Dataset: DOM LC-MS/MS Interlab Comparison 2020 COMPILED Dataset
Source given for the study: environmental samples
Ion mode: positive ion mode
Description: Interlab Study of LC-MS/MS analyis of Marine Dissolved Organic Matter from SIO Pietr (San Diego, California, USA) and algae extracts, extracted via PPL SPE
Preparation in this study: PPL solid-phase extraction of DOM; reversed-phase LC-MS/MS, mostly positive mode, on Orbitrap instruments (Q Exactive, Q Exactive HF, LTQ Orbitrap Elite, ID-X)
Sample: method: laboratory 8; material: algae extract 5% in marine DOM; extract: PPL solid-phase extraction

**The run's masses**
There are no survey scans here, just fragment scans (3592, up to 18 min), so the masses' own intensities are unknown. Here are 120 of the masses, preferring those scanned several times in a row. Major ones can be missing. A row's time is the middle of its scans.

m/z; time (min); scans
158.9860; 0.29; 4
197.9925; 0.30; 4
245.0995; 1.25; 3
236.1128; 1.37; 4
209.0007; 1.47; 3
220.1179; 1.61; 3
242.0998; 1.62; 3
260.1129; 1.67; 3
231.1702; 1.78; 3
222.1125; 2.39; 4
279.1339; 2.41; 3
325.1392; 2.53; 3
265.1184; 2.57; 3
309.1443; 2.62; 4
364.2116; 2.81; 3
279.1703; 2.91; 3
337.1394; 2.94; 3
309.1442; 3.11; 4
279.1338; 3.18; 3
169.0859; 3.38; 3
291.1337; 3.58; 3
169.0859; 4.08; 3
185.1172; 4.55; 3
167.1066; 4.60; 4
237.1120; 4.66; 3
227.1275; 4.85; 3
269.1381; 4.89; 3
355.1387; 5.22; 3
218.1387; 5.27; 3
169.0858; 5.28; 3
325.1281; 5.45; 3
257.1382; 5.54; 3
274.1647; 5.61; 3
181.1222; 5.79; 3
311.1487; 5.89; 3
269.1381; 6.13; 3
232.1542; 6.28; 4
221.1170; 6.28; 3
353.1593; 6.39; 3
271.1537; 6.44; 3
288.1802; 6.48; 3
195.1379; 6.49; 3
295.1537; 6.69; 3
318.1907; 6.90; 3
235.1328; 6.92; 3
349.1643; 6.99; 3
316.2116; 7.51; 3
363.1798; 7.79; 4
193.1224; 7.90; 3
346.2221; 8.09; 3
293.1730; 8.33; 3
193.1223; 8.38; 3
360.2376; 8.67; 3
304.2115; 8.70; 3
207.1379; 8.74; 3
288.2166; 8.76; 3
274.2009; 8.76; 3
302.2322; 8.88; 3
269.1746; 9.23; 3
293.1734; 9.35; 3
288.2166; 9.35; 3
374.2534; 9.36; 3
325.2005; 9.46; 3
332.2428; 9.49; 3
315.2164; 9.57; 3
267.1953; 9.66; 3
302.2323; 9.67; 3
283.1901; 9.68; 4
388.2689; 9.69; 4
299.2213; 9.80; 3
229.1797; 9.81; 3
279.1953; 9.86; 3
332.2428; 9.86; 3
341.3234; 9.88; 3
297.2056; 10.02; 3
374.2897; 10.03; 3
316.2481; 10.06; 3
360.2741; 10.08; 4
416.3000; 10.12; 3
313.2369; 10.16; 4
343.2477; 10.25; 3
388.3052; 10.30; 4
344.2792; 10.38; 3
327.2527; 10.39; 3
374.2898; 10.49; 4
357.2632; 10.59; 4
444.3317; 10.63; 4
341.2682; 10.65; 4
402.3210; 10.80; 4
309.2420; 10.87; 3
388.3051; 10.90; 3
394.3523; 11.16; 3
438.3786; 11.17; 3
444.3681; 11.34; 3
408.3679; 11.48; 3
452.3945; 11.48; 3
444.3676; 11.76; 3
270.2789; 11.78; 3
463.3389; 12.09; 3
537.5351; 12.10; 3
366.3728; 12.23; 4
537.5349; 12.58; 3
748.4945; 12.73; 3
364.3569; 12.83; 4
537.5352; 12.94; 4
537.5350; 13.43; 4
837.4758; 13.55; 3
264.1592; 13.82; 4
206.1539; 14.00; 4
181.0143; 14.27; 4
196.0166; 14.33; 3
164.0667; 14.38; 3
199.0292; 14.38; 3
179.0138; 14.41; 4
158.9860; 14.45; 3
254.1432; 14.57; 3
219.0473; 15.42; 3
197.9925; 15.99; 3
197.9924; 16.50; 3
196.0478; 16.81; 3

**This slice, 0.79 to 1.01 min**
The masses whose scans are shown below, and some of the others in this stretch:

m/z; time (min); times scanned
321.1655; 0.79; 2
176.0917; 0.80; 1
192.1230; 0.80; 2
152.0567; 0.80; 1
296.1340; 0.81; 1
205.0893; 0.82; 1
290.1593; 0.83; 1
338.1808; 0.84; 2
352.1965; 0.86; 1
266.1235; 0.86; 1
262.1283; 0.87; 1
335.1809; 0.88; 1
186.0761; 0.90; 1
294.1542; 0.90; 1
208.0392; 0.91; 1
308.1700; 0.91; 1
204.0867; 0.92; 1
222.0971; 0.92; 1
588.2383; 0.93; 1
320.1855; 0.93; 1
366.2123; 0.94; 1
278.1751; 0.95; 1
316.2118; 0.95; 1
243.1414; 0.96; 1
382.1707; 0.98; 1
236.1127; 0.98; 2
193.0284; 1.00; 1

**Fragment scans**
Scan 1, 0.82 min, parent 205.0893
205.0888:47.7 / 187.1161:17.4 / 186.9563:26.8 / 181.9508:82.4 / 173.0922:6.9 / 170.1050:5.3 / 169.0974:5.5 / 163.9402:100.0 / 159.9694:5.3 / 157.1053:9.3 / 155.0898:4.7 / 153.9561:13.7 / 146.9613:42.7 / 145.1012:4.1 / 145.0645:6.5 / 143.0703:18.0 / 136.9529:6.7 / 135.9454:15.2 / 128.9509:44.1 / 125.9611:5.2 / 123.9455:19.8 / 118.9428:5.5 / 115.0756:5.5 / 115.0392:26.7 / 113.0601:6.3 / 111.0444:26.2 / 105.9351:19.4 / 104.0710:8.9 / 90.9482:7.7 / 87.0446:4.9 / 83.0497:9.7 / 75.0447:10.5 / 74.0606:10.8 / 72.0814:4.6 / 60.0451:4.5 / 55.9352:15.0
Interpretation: Fragments with one fitting formula: 143.0703 C7H11O3+, 115.0756 C6H11O2+, 115.0392 C5H7O3+, 113.0601 C6H9O2+, 83.0497 C5H7O+. No confident formula. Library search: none.

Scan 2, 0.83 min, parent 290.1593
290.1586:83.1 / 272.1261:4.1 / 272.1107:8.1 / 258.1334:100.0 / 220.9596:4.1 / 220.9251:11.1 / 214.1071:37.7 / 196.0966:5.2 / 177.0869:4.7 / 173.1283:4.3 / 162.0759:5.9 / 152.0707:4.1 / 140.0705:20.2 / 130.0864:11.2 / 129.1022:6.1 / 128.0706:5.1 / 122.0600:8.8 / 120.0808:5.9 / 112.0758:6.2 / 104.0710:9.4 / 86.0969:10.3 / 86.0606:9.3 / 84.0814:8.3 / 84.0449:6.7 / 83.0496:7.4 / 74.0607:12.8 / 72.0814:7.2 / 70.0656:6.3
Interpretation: Ion formula probably C13H24NO6+. Estimated probability 0.57.
Peak formulas, by exact mass:
  m/z 290.1586 C13H24NO6+ (precursor)
  m/z 258.1334 C12H20NO5+ (CH4O lost)
  m/z 214.1071 C10H16NO4+ (C3H8O2 lost)
  m/z 196.0966 C10H14NO3+
  m/z 162.0759 C6H12NO4+ (C7H12O2 lost)
  m/z 152.0707 C8H10NO2+
  m/z 140.0705 C7H10NO2+ (C6H14O4 lost)
  m/z 130.0864 C6H12NO2+ (C7H12O4 lost)
  m/z 128.0706 C6H10NO2+ (C7H14O4 lost)
  m/z 122.0600 C7H8NO+
  m/z 120.0808 C8H10N+
  m/z 112.0758 C6H10NO+ (C7H14O5 lost)
  m/z 104.0710 C4H10NO2+ (C9H14O4 lost)
  m/z 86.0969 C5H12N+
  m/z 86.0606 C4H8NO+
  m/z 84.0814 C5H10N+
  m/z 84.0449 C4H6NO+
  m/z 83.0496 C5H7O+
  m/z 74.0607 C3H8NO+
  m/z 72.0814 C4H10N+
  m/z 70.0656 C4H8N+

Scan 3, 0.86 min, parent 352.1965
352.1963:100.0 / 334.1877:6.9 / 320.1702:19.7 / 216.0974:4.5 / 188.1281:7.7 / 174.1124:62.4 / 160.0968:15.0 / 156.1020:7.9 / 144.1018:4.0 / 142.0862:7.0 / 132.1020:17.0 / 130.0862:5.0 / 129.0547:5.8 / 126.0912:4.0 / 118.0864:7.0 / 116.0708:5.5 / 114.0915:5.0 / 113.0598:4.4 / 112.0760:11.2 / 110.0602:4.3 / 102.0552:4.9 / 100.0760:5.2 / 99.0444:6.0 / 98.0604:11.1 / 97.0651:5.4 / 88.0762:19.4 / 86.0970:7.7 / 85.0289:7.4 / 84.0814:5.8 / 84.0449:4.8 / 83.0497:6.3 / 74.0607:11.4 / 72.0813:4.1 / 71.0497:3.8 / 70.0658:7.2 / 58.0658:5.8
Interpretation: Composition C15H30NO8+; not identified further. Estimated probability 1.00.
Peak formulas, by exact mass:
  m/z 352.1963 C15H30NO8+ (precursor)
  m/z 334.1877 C15H28NO7+ (H2O lost)
  m/z 320.1702 C14H26NO7+ (CH4O lost)
  m/z 188.1281 C9H18NO3+ (C6H12O5 lost)
  m/z 174.1124 C8H16NO3+ (C7H14O5 lost)
  m/z 160.0968 C7H14NO3+ (C8H16O5 lost)
  m/z 156.1020 C8H14NO2+ (C7H16O6 lost)
  m/z 144.1018 C7H14NO2+
  m/z 142.0862 C7H12NO2+
  m/z 132.1020 C6H14NO2+
  m/z 130.0862 C6H12NO2+
  m/z 129.0547 C6H9O3+
  m/z 126.0912 C7H12NO+
  m/z 118.0864 C5H12NO2+
  m/z 116.0708 C5H10NO2+
  m/z 114.0915 C6H12NO+
  m/z 113.0598 C6H9O2+
  m/z 112.0760 C6H10NO+
  m/z 110.0602 C6H8NO+
  m/z 102.0552 C4H8NO2+
  m/z 100.0760 C5H10NO+
  m/z 99.0444 C5H7O2+
  m/z 98.0604 C5H8NO+
  m/z 97.0651 C6H9O+
  m/z 88.0762 C4H10NO+
  m/z 86.0970 C5H12N+
  m/z 85.0289 C4H5O2+
  m/z 84.0814 C5H10N+
  m/z 84.0449 C4H6NO+
  m/z 83.0497 C5H7O+
  m/z 74.0607 C3H8NO+
  m/z 72.0813 C4H10N+
  m/z 71.0497 C4H7O+
  m/z 70.0658 C4H8N+
  m/z 58.0658 C3H8N+

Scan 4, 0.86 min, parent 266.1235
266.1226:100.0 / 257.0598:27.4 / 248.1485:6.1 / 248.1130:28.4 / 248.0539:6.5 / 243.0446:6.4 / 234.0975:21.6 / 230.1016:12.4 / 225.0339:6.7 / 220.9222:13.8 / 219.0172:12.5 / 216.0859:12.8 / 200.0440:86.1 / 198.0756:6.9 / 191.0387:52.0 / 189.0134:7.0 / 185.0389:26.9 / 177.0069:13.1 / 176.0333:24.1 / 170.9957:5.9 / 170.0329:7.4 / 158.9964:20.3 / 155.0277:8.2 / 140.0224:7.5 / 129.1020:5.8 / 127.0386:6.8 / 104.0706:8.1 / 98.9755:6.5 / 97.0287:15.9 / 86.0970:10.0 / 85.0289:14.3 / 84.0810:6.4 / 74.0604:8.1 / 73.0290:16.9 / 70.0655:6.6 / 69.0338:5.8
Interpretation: Ion formula probably C10H20NO7+. A better scan would help confirm this.

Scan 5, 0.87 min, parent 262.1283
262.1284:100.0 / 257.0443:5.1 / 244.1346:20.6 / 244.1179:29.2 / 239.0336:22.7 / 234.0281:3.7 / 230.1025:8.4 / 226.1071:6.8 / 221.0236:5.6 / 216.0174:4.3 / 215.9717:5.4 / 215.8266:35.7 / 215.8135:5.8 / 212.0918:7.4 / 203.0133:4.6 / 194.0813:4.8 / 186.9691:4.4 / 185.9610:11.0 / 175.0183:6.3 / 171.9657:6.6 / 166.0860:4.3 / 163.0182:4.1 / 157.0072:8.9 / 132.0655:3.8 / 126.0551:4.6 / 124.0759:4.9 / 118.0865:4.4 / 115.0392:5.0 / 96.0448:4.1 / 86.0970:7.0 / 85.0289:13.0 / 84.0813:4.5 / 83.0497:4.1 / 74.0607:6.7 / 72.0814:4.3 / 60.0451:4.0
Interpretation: Likely formula C11H19NO6 ([M+H]+, ion C11H20NO6+).

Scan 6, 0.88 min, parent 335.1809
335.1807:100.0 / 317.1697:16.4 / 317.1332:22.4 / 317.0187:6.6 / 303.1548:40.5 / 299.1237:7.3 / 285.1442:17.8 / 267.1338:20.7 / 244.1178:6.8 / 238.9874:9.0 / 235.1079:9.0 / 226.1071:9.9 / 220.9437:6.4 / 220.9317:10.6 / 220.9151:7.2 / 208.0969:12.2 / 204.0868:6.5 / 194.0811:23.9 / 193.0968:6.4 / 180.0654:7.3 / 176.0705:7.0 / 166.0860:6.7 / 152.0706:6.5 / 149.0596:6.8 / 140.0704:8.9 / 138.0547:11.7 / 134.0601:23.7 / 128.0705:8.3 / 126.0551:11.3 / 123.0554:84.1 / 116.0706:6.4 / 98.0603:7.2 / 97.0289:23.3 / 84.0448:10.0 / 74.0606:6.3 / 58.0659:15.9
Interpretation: Ion formula probably C14H27N2O7+. Another ion of the same compound would help confirm this. Estimated probability 0.55.
Peak formulas, by exact mass:
  m/z 335.1807 C14H27N2O7+ (precursor)
  m/z 303.1548 C13H23N2O6+ (CH4O lost)
  m/z 285.1442 C13H21N2O5+
  m/z 267.1338 C13H19N2O4+
  m/z 244.1178 C11H18NO5+ (C3H9NO2 lost)
  m/z 235.1079 C12H15N2O3+
  m/z 226.1071 C11H16NO4+
  m/z 208.0969 C11H14NO3+
  m/z 204.0868 C8H14NO5+ (C6H13NO2 lost)
  m/z 180.0654 C9H10NO3+
  m/z 176.0705 C10H10NO2+
  m/z 166.0860 C9H12NO2+
  m/z 152.0706 C8H10NO2+
  m/z 149.0596 C9H9O2+
  m/z 140.0704 C7H10NO2+ (C7H17NO5 lost)
  m/z 138.0547 C7H8NO2+
  m/z 134.0601 C8H8NO+
  m/z 128.0705 C6H10NO2+
  m/z 126.0551 C6H8NO2+
  m/z 123.0554 C6H7N2O+
  m/z 116.0706 C5H10NO2+
  m/z 98.0603 C5H8NO+
  m/z 97.0289 C5H5O2+
  m/z 84.0448 C4H6NO+
  m/z 74.0606 C3H8NO+
  m/z 58.0659 C3H8N+

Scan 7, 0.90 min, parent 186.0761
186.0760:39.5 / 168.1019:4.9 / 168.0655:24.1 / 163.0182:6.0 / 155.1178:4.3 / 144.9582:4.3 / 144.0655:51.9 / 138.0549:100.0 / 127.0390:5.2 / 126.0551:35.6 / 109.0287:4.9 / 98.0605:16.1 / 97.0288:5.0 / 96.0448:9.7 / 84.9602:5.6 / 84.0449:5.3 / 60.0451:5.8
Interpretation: Composition C8H12NO4+; not identified further. Possibly formed in the source. Estimated probability 1.00.
Peak formulas, by exact mass:
  m/z 186.0760 C8H12NO4+ (precursor)
  m/z 168.0655 C8H10NO3+ (H2O lost)
  m/z 144.0655 C6H10NO3+ (C2H2O lost)
  m/z 138.0549 C7H8NO2+ (CH4O2 lost)
  m/z 127.0390 C6H7O3+ (C2H5NO lost)
  m/z 126.0551 C6H8NO2+ (C2H4O2 lost)
  m/z 109.0287 C6H5O2+ (C2H7NO2 lost)
  m/z 98.0605 C5H8NO+ (C3H4O3 lost)
  m/z 97.0288 C5H5O2+ (C3H7NO2 lost)
  m/z 96.0448 C5H6NO+ (C3H6O3 lost)
  m/z 84.0449 C4H6NO+ (C4H6O3 lost)
  m/z 60.0451 C2H6NO+ (C6H6O3 lost)

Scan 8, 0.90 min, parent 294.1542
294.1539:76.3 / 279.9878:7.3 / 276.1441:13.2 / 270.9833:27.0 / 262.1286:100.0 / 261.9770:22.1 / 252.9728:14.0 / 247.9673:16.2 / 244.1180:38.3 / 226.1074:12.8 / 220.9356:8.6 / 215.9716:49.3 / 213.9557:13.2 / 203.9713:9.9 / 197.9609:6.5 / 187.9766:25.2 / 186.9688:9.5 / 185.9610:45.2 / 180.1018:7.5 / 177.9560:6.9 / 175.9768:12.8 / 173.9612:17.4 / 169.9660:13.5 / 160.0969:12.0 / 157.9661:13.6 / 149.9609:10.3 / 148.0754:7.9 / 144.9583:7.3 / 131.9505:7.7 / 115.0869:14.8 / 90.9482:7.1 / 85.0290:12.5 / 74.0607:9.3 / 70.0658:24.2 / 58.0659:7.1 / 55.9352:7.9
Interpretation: Likely formula C12H23NO7 ([M+H]+, ion C12H24NO7+).

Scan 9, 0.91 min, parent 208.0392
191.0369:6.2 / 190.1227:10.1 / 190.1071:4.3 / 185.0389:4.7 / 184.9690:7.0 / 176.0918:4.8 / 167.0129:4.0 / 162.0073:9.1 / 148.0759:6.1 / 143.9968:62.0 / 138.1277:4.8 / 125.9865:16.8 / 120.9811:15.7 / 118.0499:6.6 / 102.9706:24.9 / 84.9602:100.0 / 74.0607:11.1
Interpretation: Reads as inorganic or metal-containing ion. Estimated probability 0.80.

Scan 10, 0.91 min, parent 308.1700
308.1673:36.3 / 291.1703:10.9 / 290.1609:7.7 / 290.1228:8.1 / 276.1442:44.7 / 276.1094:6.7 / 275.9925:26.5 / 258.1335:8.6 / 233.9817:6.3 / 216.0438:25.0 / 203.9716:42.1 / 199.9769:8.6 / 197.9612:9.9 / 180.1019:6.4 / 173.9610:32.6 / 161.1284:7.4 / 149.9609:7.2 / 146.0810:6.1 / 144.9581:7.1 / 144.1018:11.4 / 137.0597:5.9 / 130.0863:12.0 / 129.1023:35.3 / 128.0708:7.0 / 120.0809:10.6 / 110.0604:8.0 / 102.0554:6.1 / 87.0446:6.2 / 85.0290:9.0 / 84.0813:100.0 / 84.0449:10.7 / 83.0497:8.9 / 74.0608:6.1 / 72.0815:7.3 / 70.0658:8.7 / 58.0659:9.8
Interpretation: Ion formula probably C13H26NO7+. Estimated probability 0.57.
Peak formulas, by exact mass:
  m/z 308.1673 C13H26NO7+ (precursor)
  m/z 290.1609 C13H24NO6+ (H2O lost)
  m/z 276.1442 C12H22NO6+ (CH4O lost)
  m/z 258.1335 C12H20NO5+
  m/z 180.1019 C10H14NO2+
  m/z 146.0810 C6H12NO3+ (C7H14O4 lost)
  m/z 144.1018 C7H14NO2+ (C6H12O5 lost)
  m/z 137.0597 C8H9O2+
  m/z 130.0863 C6H12NO2+ (C7H14O5 lost)
  m/z 128.0708 C6H10NO2+ (C7H16O5 lost)
  m/z 120.0809 C8H10N+
  m/z 110.0604 C6H8NO+
  m/z 102.0554 C4H8NO2+
  m/z 87.0446 C4H7O2+
  m/z 85.0290 C4H5O2+
  m/z 84.0813 C5H10N+
  m/z 84.0449 C4H6NO+
  m/z 83.0497 C5H7O+
  m/z 74.0608 C3H8NO+
  m/z 72.0815 C4H10N+
  m/z 70.0658 C4H8N+
  m/z 58.0659 C3H8N+

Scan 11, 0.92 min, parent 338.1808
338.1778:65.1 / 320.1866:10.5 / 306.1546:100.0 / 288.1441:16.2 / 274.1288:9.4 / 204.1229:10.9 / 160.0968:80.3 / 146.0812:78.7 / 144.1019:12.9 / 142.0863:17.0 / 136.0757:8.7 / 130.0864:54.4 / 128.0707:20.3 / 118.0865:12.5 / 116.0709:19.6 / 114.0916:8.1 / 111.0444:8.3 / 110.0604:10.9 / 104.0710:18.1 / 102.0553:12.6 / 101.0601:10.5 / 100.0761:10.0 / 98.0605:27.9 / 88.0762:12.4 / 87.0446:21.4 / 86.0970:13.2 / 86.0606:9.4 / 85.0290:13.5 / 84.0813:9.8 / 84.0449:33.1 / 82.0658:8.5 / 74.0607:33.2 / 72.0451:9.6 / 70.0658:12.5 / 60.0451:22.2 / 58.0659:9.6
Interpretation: Composition C14H28NO8+; not identified further. Estimated probability 0.99.
Peak formulas, by exact mass:
  m/z 338.1778 C14H28NO8+ (precursor)
  m/z 306.1546 C13H24NO7+ (CH4O lost)
  m/z 288.1441 C13H22NO6+
  m/z 274.1288 C12H20NO6+
  m/z 204.1229 C9H18NO4+ (C5H10O4 lost)
  m/z 160.0968 C7H14NO3+ (C7H14O5 lost)
  m/z 146.0812 C6H12NO3+ (C8H16O5 lost)
  m/z 144.1019 C7H14NO2+ (C7H14O6 lost)
  m/z 142.0863 C7H12NO2+ (C7H16O6 lost)
  m/z 136.0757 C8H10NO+
  m/z 130.0864 C6H12NO2+
  m/z 128.0707 C6H10NO2+
  m/z 118.0865 C5H12NO2+
  m/z 116.0709 C5H10NO2+
  m/z 114.0916 C6H12NO+
  m/z 111.0444 C6H7O2+
  m/z 110.0604 C6H8NO+
  m/z 104.0710 C4H10NO2+
  m/z 102.0553 C4H8NO2+
  m/z 101.0601 C5H9O2+
  m/z 100.0761 C5H10NO+
  m/z 98.0605 C5H8NO+
  m/z 88.0762 C4H10NO+
  m/z 87.0446 C4H7O2+
  m/z 86.0970 C5H12N+
  m/z 86.0606 C4H8NO+
  m/z 85.0290 C4H5O2+
  m/z 84.0813 C5H10N+
  m/z 84.0449 C4H6NO+
  m/z 82.0658 C5H8N+
  m/z 74.0607 C3H8NO+
  m/z 72.0451 C3H6NO+
  m/z 70.0658 C4H8N+
  m/z 60.0451 C2H6NO+
  m/z 58.0659 C3H8N+

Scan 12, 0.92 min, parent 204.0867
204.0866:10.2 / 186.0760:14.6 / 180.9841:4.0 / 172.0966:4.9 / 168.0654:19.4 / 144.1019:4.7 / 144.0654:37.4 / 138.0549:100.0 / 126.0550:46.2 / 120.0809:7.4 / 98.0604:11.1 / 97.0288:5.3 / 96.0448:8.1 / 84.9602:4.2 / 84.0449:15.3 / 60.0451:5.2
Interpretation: Composition C8H14NO5+; not identified further. Possibly formed in the source. Estimated probability 1.00.
Peak formulas, by exact mass:
  m/z 204.0866 C8H14NO5+ (precursor)
  m/z 186.0760 C8H12NO4+ (H2O lost)
  m/z 168.0654 C8H10NO3+ (2 H2O lost)
  m/z 144.0654 C6H10NO3+ (C2H4O2 lost)
  m/z 138.0549 C7H8NO2+
  m/z 126.0550 C6H8NO2+ (C2H6O3 lost)
  m/z 98.0604 C5H8NO+ (C3H6O4 lost)
  m/z 97.0288 C5H5O2+ (C3H9NO3 lost)
  m/z 96.0448 C5H6NO+ (C3H8O4 lost)
  m/z 84.0449 C4H6NO+ (C4H8O4 lost)
  m/z 60.0451 C2H6NO+ (C6H8O4 lost)

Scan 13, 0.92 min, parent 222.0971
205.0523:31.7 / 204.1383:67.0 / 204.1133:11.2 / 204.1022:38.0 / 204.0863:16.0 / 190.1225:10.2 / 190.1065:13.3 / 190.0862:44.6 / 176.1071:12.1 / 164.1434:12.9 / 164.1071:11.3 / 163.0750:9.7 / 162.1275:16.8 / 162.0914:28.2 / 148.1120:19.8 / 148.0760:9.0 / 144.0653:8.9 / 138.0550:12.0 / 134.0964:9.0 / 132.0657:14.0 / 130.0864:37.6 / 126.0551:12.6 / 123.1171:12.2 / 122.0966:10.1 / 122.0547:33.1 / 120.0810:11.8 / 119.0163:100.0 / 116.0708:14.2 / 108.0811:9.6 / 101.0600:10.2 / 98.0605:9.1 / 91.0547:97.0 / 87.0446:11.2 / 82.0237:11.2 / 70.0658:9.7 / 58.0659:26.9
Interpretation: Likely formula C8H15NO6 ([M+H]+, ion C8H16NO6+).

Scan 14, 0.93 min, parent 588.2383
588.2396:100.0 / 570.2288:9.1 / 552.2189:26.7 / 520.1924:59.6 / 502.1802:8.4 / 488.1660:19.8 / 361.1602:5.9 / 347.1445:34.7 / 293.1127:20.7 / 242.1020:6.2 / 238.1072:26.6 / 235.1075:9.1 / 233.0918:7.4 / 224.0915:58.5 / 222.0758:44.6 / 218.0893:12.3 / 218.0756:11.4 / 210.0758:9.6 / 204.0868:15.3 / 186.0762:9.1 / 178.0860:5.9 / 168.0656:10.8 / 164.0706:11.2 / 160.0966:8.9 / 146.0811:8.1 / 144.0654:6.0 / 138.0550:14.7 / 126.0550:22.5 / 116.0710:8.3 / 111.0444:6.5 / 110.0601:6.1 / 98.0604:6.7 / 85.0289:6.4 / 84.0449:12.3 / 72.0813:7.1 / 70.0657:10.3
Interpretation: Losses from the precursor: H2O to 570.2288, 2 H2O to 552.2189. Fragments with one fitting formula: 168.0656 C8H10NO3+, 160.0966 C7H14NO3+, 146.0811 C6H12NO3+, 144.0654 C6H10NO3+, 138.0550 C7H8NO2+, 126.0550 C6H8NO2+, 116.0710 C5H10NO2+, 111.0444 C6H7O2+, 110.0601 C6H8NO+, 98.0604 C5H8NO+, 85.0289 C4H5O2+, 84.0449 C4H6NO+, 72.0813 C4H10N+, 70.0657 C4H8N+. No confident formula. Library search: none.

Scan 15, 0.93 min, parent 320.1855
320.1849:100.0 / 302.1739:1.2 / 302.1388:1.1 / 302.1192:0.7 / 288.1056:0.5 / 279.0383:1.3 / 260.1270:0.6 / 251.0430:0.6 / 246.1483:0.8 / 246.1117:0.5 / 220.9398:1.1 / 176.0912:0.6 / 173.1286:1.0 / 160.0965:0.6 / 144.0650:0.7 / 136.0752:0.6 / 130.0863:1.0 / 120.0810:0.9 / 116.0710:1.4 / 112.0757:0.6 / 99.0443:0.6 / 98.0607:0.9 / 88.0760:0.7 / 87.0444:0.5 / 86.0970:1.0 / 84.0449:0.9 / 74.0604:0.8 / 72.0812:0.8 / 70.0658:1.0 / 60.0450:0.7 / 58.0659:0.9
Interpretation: Ion formula probably C18H26NO4+. A better scan would help confirm this. Estimated probability 0.78.
Peak formulas, by exact mass:
  m/z 320.1849 C18H26NO4+ (precursor)
  m/z 176.0912 C7H14NO4+ (C11H12 lost)
  m/z 160.0965 C7H14NO3+ (C11H12O lost)
  m/z 144.0650 C6H10NO3+ (C12H16O lost)
  m/z 136.0752 C8H10NO+ (C10H16O3 lost)
  m/z 130.0863 C6H12NO2+ (C12H14O2 lost)
  m/z 120.0810 C8H10N+
  m/z 116.0710 C5H10NO2+
  m/z 112.0757 C6H10NO+
  m/z 99.0443 C5H7O2+
  m/z 98.0607 C5H8NO+
  m/z 88.0760 C4H10NO+
  m/z 87.0444 C4H7O2+
  m/z 86.0970 C5H12N+
  m/z 84.0449 C4H6NO+
  m/z 74.0604 C3H8NO+
  m/z 72.0812 C4H10N+
  m/z 70.0658 C4H8N+
  m/z 60.0450 C2H6NO+
  m/z 58.0659 C3H8N+

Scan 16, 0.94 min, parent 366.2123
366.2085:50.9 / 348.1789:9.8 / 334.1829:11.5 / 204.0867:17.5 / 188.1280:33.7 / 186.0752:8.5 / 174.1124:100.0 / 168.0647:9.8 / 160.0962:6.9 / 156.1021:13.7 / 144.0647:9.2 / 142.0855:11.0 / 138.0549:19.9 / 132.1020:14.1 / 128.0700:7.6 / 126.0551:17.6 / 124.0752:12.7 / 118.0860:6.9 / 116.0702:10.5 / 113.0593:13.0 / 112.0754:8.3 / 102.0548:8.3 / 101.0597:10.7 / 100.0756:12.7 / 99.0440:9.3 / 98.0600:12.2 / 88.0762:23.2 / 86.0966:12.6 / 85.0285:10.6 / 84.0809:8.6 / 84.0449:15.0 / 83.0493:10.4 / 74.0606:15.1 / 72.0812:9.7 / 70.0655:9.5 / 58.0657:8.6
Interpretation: Likely formula C16H31NO8 ([M+H]+, ion C16H32NO8+). Estimated probability 0.94.
Peak formulas, by exact mass:
  m/z 366.2085 C16H32NO8+ (precursor)
  m/z 204.0867 C8H14NO5+ (C8H18O3 lost)
  m/z 188.1280 C9H18NO3+ (C7H14O5 lost)
  m/z 174.1124 C8H16NO3+ (C8H16O5 lost)
  m/z 160.0962 C7H14NO3+
  m/z 156.1021 C8H14NO2+
  m/z 138.0549 C7H8NO2+
  m/z 132.1020 C6H14NO2+
  m/z 128.0700 C6H10NO2+
  m/z 126.0551 C6H8NO2+
  m/z 124.0752 C7H10NO+
  m/z 118.0860 C5H12NO2+
  m/z 116.0702 C5H10NO2+
  m/z 113.0593 C6H9O2+
  m/z 112.0754 C6H10NO+
  m/z 102.0548 C4H8NO2+
  m/z 101.0597 C5H9O2+
  m/z 100.0756 C5H10NO+
  m/z 99.0440 C5H7O2+
  m/z 98.0600 C5H8NO+
  m/z 88.0762 C4H10NO+
  m/z 86.0966 C5H12N+
  m/z 85.0285 C4H5O2+
  m/z 84.0809 C5H10N+
  m/z 84.0449 C4H6NO+
  m/z 83.0493 C5H7O+
  m/z 74.0606 C3H8NO+
  m/z 72.0812 C4H10N+
  m/z 70.0655 C4H8N+
  m/z 58.0657 C3H8N+

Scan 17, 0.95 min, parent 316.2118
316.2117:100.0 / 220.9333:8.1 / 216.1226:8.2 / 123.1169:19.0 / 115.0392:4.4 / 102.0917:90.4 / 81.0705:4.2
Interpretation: Likely formula C16H29NO5 ([M+H]+, ion C16H30NO5+). Estimated probability 0.84.
Peak formulas, by exact mass:
  m/z 316.2117 C16H30NO5+ (precursor)
  m/z 216.1226 C10H18NO4+ (C6H12O lost)
  m/z 123.1169 C9H15+ (C7H15NO5 lost)
  m/z 115.0392 C5H7O3+
  m/z 102.0917 C5H12NO+
  m/z 81.0705 C6H9+

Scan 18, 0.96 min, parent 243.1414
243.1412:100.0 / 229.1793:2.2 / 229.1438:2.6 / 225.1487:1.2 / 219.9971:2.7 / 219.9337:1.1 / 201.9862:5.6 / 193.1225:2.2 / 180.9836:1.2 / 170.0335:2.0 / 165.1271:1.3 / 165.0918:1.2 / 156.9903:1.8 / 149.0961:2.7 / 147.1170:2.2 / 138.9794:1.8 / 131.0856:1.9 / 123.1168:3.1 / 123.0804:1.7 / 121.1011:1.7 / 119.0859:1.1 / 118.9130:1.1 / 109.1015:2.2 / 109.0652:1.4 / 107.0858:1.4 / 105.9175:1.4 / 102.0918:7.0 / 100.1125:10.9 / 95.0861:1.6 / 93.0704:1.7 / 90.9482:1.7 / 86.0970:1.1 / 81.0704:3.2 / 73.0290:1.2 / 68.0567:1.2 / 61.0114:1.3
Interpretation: Fragments with one fitting formula: 123.1168 C9H15+, 123.0804 C8H11O+, 121.1011 C9H13+, 109.1015 C8H13+, 109.0652 C7H9O+, 107.0858 C8H11+, 102.0918 C5H12NO+, 95.0861 C7H11+, 93.0704 C7H9+, 81.0704 C6H9+, 73.0290 C3H5O2+. No confident formula. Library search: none.

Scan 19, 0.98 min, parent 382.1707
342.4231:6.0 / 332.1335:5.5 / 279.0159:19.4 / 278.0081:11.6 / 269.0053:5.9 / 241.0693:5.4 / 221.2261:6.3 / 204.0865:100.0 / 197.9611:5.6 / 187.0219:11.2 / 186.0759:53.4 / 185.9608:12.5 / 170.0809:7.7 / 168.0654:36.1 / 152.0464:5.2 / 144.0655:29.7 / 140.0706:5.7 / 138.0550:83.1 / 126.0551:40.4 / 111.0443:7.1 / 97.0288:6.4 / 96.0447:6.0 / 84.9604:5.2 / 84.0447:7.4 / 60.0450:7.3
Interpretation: Likely formula C15H27NO10 ([M+H]+, ion C15H28NO10+). Estimated probability 0.96.
Peak formulas, by exact mass:
  m/z 204.0865 C8H14NO5+ (C7H14O5 lost)
  m/z 186.0759 C8H12NO4+ (C7H16O6 lost)
  m/z 170.0809 C8H12NO3+
  m/z 168.0654 C8H10NO3+
  m/z 144.0655 C6H10NO3+
  m/z 140.0706 C7H10NO2+
  m/z 138.0550 C7H8NO2+
  m/z 126.0551 C6H8NO2+
  m/z 111.0443 C6H7O2+
  m/z 97.0288 C5H5O2+
  m/z 96.0447 C5H6NO+
  m/z 84.0447 C4H6NO+
  m/z 60.0450 C2H6NO+

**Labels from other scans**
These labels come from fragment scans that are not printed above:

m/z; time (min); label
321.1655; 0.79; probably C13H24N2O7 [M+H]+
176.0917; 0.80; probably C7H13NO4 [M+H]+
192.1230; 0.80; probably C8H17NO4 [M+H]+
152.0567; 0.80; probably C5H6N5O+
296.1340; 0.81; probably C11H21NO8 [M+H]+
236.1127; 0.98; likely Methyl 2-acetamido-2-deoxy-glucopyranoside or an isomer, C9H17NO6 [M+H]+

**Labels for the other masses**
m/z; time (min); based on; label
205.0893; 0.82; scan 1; no label
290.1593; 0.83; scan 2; tentatively C13H24NO6+
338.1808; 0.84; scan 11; C14H28NO8+
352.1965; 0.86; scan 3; C15H30NO8+
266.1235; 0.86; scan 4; tentatively C10H20NO7+
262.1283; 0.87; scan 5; probably C11H19NO6 [M+H]+
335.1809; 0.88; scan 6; tentatively C14H27N2O7+
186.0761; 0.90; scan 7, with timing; probably [M+H-2H2O]+ of the molecule that gives 222.0971 (C8H15NO6)
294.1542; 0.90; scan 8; probably C12H23NO7 [M+H]+
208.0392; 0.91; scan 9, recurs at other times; probably an inorganic or metal-containing ion (perhaps background, or a peak's tail)
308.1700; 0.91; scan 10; tentatively C13H26NO7+
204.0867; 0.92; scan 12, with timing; probably [M+H-H2O]+ of the molecule that gives 222.0971 (C8H15NO6)
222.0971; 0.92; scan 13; probably C8H15NO6 [M+H]+
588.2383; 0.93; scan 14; no label
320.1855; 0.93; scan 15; tentatively C18H26NO4+
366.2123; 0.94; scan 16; probably C16H31NO8 [M+H]+
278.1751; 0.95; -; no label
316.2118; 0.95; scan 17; probably C16H29NO5 [M+H]+
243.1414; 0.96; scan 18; no label
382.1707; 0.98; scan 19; probably C15H27NO10 [M+H]+
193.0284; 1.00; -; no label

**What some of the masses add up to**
- At 0.92 min, 3 masses probably come from one molecule, C8H15NO6: 222.0971 [M+H]+, 204.0867 [M+H-H2O]+ and 186.0761 [M+H-2H2O]+.